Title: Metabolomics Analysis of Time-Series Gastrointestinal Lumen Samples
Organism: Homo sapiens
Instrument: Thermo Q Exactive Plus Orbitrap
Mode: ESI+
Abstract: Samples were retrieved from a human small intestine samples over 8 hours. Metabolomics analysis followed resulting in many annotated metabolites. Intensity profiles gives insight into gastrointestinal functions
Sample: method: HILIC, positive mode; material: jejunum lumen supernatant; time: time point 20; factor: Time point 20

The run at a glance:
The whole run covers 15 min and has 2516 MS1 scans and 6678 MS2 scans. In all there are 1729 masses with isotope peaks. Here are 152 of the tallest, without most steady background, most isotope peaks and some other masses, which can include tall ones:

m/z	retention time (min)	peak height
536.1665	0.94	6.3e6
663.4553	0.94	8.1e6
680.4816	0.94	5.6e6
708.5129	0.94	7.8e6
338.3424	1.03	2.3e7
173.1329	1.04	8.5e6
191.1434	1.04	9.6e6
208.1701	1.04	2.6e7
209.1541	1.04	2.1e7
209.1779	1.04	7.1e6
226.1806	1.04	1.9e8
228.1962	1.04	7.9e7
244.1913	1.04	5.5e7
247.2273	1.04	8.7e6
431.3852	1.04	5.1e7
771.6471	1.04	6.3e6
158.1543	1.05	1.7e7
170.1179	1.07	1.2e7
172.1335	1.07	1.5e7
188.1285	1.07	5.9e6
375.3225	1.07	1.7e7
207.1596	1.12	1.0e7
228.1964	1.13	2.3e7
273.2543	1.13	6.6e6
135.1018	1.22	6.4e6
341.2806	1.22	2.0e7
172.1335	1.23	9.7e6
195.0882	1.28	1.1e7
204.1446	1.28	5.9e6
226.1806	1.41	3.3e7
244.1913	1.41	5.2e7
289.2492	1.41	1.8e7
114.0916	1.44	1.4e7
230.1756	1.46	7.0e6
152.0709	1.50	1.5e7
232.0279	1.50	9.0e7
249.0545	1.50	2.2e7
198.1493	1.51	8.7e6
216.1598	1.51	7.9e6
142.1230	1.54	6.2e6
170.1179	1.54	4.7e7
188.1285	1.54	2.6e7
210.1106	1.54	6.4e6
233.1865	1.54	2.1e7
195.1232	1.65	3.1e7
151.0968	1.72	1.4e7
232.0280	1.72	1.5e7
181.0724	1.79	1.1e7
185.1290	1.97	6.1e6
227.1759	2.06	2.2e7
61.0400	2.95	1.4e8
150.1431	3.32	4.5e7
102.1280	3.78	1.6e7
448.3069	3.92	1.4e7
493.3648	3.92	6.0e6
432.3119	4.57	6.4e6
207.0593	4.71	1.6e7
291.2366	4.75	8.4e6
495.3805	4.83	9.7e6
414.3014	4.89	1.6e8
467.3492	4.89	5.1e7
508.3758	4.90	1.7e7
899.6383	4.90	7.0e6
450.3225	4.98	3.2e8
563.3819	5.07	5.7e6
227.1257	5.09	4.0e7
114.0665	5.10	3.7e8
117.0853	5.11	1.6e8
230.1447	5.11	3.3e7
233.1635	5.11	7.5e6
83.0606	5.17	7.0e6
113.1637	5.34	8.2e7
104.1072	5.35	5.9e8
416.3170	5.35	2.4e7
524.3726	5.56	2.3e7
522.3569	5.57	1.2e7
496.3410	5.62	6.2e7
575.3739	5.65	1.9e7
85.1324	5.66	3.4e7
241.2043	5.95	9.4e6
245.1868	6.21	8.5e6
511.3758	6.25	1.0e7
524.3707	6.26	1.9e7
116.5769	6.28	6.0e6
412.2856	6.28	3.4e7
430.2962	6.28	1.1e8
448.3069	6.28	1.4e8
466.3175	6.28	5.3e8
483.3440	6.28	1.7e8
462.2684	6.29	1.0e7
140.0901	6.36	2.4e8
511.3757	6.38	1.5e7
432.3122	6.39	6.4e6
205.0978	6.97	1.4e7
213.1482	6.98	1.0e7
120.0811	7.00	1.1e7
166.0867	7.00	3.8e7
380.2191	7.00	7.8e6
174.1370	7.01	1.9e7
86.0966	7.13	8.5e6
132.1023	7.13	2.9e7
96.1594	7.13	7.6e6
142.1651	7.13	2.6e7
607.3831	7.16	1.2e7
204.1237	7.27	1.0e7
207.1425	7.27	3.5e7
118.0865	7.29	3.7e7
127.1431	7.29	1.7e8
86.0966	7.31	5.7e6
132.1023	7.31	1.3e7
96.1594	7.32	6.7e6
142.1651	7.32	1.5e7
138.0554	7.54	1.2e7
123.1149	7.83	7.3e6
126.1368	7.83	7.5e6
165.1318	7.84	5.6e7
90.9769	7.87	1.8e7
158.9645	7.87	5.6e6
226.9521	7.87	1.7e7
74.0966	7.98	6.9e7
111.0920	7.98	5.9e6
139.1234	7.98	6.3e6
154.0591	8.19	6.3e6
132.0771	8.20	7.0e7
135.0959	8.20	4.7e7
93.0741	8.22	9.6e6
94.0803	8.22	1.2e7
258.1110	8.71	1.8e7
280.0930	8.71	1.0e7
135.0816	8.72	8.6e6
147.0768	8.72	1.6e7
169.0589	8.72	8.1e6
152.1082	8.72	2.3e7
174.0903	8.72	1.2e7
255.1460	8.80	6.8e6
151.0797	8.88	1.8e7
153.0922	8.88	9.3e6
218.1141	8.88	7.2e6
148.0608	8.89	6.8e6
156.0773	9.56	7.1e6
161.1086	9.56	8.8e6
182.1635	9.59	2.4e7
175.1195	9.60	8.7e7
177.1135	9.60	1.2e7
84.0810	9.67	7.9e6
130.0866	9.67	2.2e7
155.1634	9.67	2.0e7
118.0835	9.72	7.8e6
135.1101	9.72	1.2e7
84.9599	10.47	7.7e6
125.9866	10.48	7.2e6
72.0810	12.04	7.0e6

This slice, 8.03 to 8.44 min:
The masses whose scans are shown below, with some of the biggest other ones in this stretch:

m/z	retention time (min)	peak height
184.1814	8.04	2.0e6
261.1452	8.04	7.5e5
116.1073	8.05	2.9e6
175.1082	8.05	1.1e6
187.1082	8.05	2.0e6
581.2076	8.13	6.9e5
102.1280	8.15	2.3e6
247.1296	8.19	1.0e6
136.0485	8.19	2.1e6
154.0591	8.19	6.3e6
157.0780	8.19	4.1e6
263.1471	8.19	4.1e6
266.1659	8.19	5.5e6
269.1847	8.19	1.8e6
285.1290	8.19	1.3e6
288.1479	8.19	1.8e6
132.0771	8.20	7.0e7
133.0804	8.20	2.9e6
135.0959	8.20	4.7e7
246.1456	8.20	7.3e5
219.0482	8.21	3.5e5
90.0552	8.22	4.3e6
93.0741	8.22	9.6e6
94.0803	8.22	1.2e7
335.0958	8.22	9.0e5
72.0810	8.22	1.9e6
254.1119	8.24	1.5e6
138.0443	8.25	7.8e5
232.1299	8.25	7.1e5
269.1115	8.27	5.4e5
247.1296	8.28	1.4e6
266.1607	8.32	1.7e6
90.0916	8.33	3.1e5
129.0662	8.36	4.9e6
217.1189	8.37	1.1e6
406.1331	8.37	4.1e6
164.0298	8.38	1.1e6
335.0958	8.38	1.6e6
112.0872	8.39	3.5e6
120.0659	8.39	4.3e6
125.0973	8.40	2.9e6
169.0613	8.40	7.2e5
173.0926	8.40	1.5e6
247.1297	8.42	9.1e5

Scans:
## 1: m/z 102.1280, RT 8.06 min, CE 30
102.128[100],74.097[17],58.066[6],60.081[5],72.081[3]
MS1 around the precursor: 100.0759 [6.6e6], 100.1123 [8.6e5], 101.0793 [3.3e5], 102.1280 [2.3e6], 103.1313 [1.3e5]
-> [M+H]+ of C6H15N; best candidate, uncertain: Triethylamine, CCN(CC)CC. Likely class: Organonitrogen compounds.
Assigned peaks: m/z 58.066 C3H8N+ (C3H8 lost); m/z 60.081 C3H10N+ (C3H6 lost); m/z 72.081 C4H10N+ (C2H6 lost); m/z 74.097 C4H12N+ (C2H4 lost); m/z 102.128 C6H16N+ precursor
Chance of each structure for C6H15N [M+H]+: 0.59 Triethylamine, CCN(CC)CC; 0.41 not listed

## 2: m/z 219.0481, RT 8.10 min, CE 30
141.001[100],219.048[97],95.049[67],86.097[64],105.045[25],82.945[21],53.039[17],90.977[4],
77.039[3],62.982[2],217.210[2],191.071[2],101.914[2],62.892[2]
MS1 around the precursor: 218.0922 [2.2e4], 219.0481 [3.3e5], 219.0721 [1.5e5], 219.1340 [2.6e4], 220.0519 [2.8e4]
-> Neutral losses: C6H6 to 141.001. Small ions: 95.049 C6H7O+, 53.039 C4H5+.

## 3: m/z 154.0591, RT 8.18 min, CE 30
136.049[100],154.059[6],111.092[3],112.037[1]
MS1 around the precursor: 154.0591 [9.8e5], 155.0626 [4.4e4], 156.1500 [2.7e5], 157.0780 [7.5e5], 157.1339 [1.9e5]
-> [M+Na]+ of C4H9N3O2, probably Creatine, CN(CC(=O)O)C(=N)N. Likely class: Carboxylic acids and derivatives.
Assigned peaks: m/z 136.049 C4H7N3NaO+ (H2O lost); m/z 154.059 C4H9N3NaO2+ precursor
Chance of each structure for C4H9N3O2 [M+Na]+: 0.78 Creatine, CN(CC(=O)O)C(=N)N; 0.05 2-carbamimidamidopropanoic acid, CC(NC(=N)N)C(=O)O; 0.17 not listed

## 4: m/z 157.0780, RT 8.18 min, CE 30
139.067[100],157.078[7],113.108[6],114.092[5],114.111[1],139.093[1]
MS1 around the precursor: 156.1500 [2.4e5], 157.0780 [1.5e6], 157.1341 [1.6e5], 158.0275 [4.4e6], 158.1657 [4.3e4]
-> Neutral losses: H2O to 139.067.

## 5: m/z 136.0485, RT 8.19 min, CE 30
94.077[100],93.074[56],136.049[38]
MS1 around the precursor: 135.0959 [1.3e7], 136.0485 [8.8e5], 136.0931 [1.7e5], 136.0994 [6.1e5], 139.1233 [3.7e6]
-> Elutes with scan 3, which has this ion among its fragments, so it may be a piece broken off in the ion source. From this scan alone: The ion is C4H7N3NaO+. This ion alone may not settle the call. Much of the strong signal is not assigned to this ion.

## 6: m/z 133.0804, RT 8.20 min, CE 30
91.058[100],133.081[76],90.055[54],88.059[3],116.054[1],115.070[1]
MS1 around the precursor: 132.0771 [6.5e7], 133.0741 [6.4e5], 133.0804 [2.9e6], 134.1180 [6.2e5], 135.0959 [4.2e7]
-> The ion is C4H10N3O2+. The selected precursor is its M+1 isotope peak.

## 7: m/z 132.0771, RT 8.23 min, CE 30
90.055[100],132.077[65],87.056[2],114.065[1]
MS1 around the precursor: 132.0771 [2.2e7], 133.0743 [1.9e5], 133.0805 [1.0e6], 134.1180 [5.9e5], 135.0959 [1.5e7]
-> Appears at about the same time as scan 3, and the two masses fit one molecule, C4H9N3O2, as [M+Na]+ there and [M+H]+ here. [M+H]+ of C4H9N3O2, probably Creatine, CN(CC(=O)O)C(=N)N. Likely class: Carboxylic acids and derivatives.
Assigned peaks: m/z 90.055 C3H8NO2+ (CH2N2 lost); m/z 132.077 C4H10N3O2+ precursor
Chance of each structure for C4H9N3O2 [M+H]+: 0.85 Creatine, CN(CC(=O)O)C(=N)N; 0.15 not listed

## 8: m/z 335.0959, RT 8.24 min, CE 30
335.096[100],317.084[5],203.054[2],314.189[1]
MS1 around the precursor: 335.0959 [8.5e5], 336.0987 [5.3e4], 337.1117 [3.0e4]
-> The ion is C11H20NaO10+.

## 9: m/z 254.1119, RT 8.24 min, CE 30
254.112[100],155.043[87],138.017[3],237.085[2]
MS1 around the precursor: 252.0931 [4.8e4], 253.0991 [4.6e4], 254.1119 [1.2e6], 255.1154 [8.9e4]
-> [M+Na]+ of C9H17N3O4; a weak lead is H-Val-Asn-OH, CC(C)C(N)C(=O)NC(CC(N)=O)C(=O)O or something close to it. Likely class: Carboxylic acids and derivatives.
Assigned peaks: m/z 155.043 C4H8N2NaO3+ (C5H9NO lost); m/z 254.112 C9H17N3NaO4+ precursor

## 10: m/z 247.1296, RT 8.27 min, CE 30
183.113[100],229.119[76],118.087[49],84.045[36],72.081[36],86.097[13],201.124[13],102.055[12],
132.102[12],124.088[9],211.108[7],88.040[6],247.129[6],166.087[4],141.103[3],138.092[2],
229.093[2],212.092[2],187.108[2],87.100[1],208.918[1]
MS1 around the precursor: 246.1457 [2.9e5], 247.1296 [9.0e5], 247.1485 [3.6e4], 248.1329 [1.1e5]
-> [M+H]+ of C10H18N2O5; a weak lead is H-glu-val-oh, CC(C)C(NC(=O)C(N)CCC(=O)O)C(=O)O or something close to it. Likely class: Carboxylic acids and derivatives.
Assigned peaks: m/z 72.081 C4H10N+; m/z 84.045 C4H6NO+; m/z 86.097 C5H12N+; m/z 88.040 C3H6NO2+; m/z 102.055 C4H8NO2+; m/z 118.087 C5H12NO2+; m/z 132.102 C6H14NO2+; m/z 183.113 C9H15N2O2+ (CH2O2 + H2O lost); m/z 201.124 C9H17N2O3+ (CH2O2 lost); m/z 211.108 C10H15N2O3+ (2 H2O lost); m/z 229.119 C10H17N2O4+ (H2O lost); m/z 247.129 C10H19N2O5+ precursor

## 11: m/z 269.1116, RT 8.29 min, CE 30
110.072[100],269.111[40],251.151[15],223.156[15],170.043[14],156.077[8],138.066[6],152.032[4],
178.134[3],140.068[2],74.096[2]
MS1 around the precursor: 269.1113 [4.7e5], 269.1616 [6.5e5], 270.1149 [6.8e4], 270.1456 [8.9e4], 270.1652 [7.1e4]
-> Appears at about the same time as scan 10, and together they fit one molecule, C10H18N2O5, as [M+H]+ there and [M+Na]+ here. The ion is then C10H18N2NaO5+.

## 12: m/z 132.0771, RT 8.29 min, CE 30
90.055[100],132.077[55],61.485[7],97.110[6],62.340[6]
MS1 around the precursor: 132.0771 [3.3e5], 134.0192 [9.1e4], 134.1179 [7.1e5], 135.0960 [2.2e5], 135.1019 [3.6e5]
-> Appears at about the same time as scan 3, and the two masses fit one molecule, C4H9N3O2, as [M+Na]+ there and [M+H]+ here. So this ion is probably C4H10N3O2+.
Assigned peaks: m/z 90.055 C3H8NO2+ (CH2N2 lost); m/z 132.077 C4H10N3O2+ precursor
Chance of each structure for C4H9N3O2 [M+H]+: 0.31 Creatine, CN(CC(=O)O)C(=N)N; 0.09 2-carbamimidamidopropanoic acid, CC(NC(=N)N)C(=O)O; 0.60 not listed

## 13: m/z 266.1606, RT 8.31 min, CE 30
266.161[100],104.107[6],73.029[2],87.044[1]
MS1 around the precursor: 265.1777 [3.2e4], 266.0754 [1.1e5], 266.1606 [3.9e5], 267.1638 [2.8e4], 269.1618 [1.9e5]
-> C11H24NO6+; most likely C11H24NO6 as [M]+. No structure assigned. Likely class: Organooxygen compounds.
Assigned peaks: m/z 73.029 C3H5O2+; m/z 87.044 C4H7O2+; m/z 104.107 C5H14NO+; m/z 266.161 C11H24NO6+ precursor
Chance of each structure: 0.46 C[N+](C)(C)CCOC1OC(CO)C(O)C(O)C1O as [M]+; 0.05 C[N+](C)(C)CCOCC1OC(O)C(O)C(O)C1O as [M]+; 0.03 5-aminopentyl beta-mannopyranoside, NCCCCCOC1OC(CO)C(O)C(O)C1O as [M+H]+; 0.46 not listed

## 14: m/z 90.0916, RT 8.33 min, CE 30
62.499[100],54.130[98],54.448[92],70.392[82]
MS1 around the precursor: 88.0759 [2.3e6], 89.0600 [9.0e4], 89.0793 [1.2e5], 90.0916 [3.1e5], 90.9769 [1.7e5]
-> The ion is C4H12NO+. A better scan would help confirm this. Much of the strong signal is not assigned to this ion.

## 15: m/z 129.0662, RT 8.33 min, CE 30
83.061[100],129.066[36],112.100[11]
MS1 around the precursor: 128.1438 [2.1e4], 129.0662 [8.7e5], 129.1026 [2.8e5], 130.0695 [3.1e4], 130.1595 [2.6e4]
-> C5H9N2O2+; most likely C5H8N2O2 as [M+H]+. No structure assigned. Likely class: Carboxylic acids and derivatives.
Assigned peaks: m/z 83.061 C4H7N2+ (CH2O2 lost); m/z 129.066 C5H9N2O2+ precursor

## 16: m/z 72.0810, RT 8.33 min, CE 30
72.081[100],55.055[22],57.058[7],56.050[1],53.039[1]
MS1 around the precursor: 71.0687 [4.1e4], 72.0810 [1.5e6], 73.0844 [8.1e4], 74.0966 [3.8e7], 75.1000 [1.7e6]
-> The ion is C4H10N+.
Assigned peaks: m/z 55.055 C4H7+ (NH3 lost); m/z 72.081 C4H10N+ precursor

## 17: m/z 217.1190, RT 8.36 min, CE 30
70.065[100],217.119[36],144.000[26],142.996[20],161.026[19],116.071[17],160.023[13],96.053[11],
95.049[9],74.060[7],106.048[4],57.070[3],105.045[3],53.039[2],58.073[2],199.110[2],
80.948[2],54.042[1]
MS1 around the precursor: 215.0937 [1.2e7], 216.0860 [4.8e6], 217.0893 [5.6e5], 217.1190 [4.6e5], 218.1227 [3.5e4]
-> [M+H]+ of C9H16N2O4; a weak lead is H-thr-pro-oh, CC(O)C(N)C(=O)N1CCCC1C(=O)O or something close to it. Likely class: Carboxylic acids and derivatives. A better scan would help confirm this. The spectrum may be mixed.
Assigned peaks: m/z 70.065 C4H8N+; m/z 74.060 C3H8NO+; m/z 95.049 C6H7O+; m/z 116.071 C5H10NO2+; m/z 217.119 C9H17N2O4+ precursor

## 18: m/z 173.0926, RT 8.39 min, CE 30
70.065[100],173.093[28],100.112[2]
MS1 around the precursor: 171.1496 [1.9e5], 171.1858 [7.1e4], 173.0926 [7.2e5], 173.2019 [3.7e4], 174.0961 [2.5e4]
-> C7H13N2O3+; most likely C7H12N2O3 as [M+H]+. No structure assigned. Likely class: Carboxylic acids and derivatives.
Assigned peaks: m/z 70.065 C4H8N+; m/z 173.093 C7H13N2O3+ precursor
Chance of each structure for C7H12N2O3 [M+H]+: 0.07 Glycyl-L-proline, NCC(=O)N1CCCC1C(=O)O; 0.04 H-pro-gly-oh, O=C(O)CNC(=O)C1CCCN1; 0.89 not listed

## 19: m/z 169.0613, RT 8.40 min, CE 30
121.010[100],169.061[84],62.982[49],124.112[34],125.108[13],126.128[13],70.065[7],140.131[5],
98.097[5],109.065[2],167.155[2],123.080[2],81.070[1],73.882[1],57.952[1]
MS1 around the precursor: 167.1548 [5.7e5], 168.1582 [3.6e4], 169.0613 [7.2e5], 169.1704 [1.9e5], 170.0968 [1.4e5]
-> Small ions: 70.065 C4H8N+.

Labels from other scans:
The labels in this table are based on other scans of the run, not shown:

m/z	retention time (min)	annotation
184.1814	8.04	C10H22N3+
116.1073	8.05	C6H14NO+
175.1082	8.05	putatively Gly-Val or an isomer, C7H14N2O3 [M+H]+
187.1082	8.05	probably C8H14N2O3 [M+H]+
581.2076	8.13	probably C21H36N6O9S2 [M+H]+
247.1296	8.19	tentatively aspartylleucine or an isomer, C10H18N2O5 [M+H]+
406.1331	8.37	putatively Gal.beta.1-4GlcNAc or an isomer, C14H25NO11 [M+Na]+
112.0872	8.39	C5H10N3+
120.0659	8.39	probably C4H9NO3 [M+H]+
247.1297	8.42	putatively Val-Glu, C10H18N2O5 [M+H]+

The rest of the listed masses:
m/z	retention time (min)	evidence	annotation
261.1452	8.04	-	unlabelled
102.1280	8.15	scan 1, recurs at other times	tentatively Triethylamine, C6H15N [M+H]+, usually a lab contaminant (perhaps background, or a peak's tail)
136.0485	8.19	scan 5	probably C4H7N3NaO+ (the spectrum may be mixed)
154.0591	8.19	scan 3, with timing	probably [M+Na]+ of the molecule that gives 132.0771 (likely Creatine)
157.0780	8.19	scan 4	unlabelled
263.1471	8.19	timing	probably [2M+H]+ of the molecule that gives 132.0771 (likely Creatine)
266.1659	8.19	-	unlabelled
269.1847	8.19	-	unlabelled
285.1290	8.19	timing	probably [2M+Na]+ of the molecule that gives 132.0771 (likely Creatine)
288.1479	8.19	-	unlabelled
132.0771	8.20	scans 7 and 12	likely Creatine, C4H9N3O2 [M+H]+
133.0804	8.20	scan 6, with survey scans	probably an isotope peak of 132.0771
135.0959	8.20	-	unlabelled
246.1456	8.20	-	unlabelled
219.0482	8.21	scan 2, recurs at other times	unlabelled (perhaps background, or a peak's tail)
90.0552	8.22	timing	probably an in-source fragment of the molecule that gives 132.0771 (likely Creatine)
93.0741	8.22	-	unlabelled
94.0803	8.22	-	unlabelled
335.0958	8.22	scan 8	probably C11H20NaO10+
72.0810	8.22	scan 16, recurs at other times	C4H10N+ (perhaps background, or a peak's tail)
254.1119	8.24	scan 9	tentatively H-Val-Asn-OH or an isomer, C9H17N3O4 [M+Na]+
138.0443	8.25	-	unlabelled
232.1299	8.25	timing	probably [M+H]+ of the molecule that gives 254.1119 (tentatively H-Val-Asn-OH or an isomer)
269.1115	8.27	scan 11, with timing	probably [M+Na]+ of the molecule that gives 247.1296 (tentatively H-glu-val-oh or an isomer)
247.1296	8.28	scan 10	tentatively H-glu-val-oh or an isomer, C10H18N2O5 [M+H]+
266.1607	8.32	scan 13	probably C11H24NO6 [M]+
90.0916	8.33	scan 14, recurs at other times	probably C4H12NO+ (the spectrum may be mixed) (perhaps background, or a peak's tail)
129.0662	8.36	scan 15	probably C5H8N2O2 [M+H]+
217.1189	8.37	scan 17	tentatively H-thr-pro-oh or an isomer, C9H16N2O4 [M+H]+ (the spectrum may be mixed)
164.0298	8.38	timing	probably [M+2Na-H]+ of the molecule that gives 120.0659 (C4H9NO3)
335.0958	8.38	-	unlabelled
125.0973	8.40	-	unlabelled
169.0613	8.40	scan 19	unlabelled
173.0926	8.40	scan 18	probably C7H12N2O3 [M+H]+

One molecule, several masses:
- At 8.20 min, 5 masses probably come from one molecule, likely Creatine (C4H9N3O2): 132.0771 [M+H]+, 154.0591 [M+Na]+, 263.1471 [2M+H]+, 285.1290 [2M+Na]+ and 90.0552 fragment.
- At 8.24 min, 2 masses probably come from one molecule, tentatively H-Val-Asn-OH or an isomer (C9H17N3O4): 254.1119 [M+Na]+ and 232.1299 [M+H]+.
- At 8.28 min, 2 masses probably come from one molecule, tentatively H-glu-val-oh or an isomer (C10H18N2O5): 247.1296 [M+H]+ and 269.1115 [M+Na]+.
- At 8.39 min, 2 masses probably come from one molecule, C4H9NO3: 120.0659 [M+H]+ and 164.0298 [M+2Na-H]+.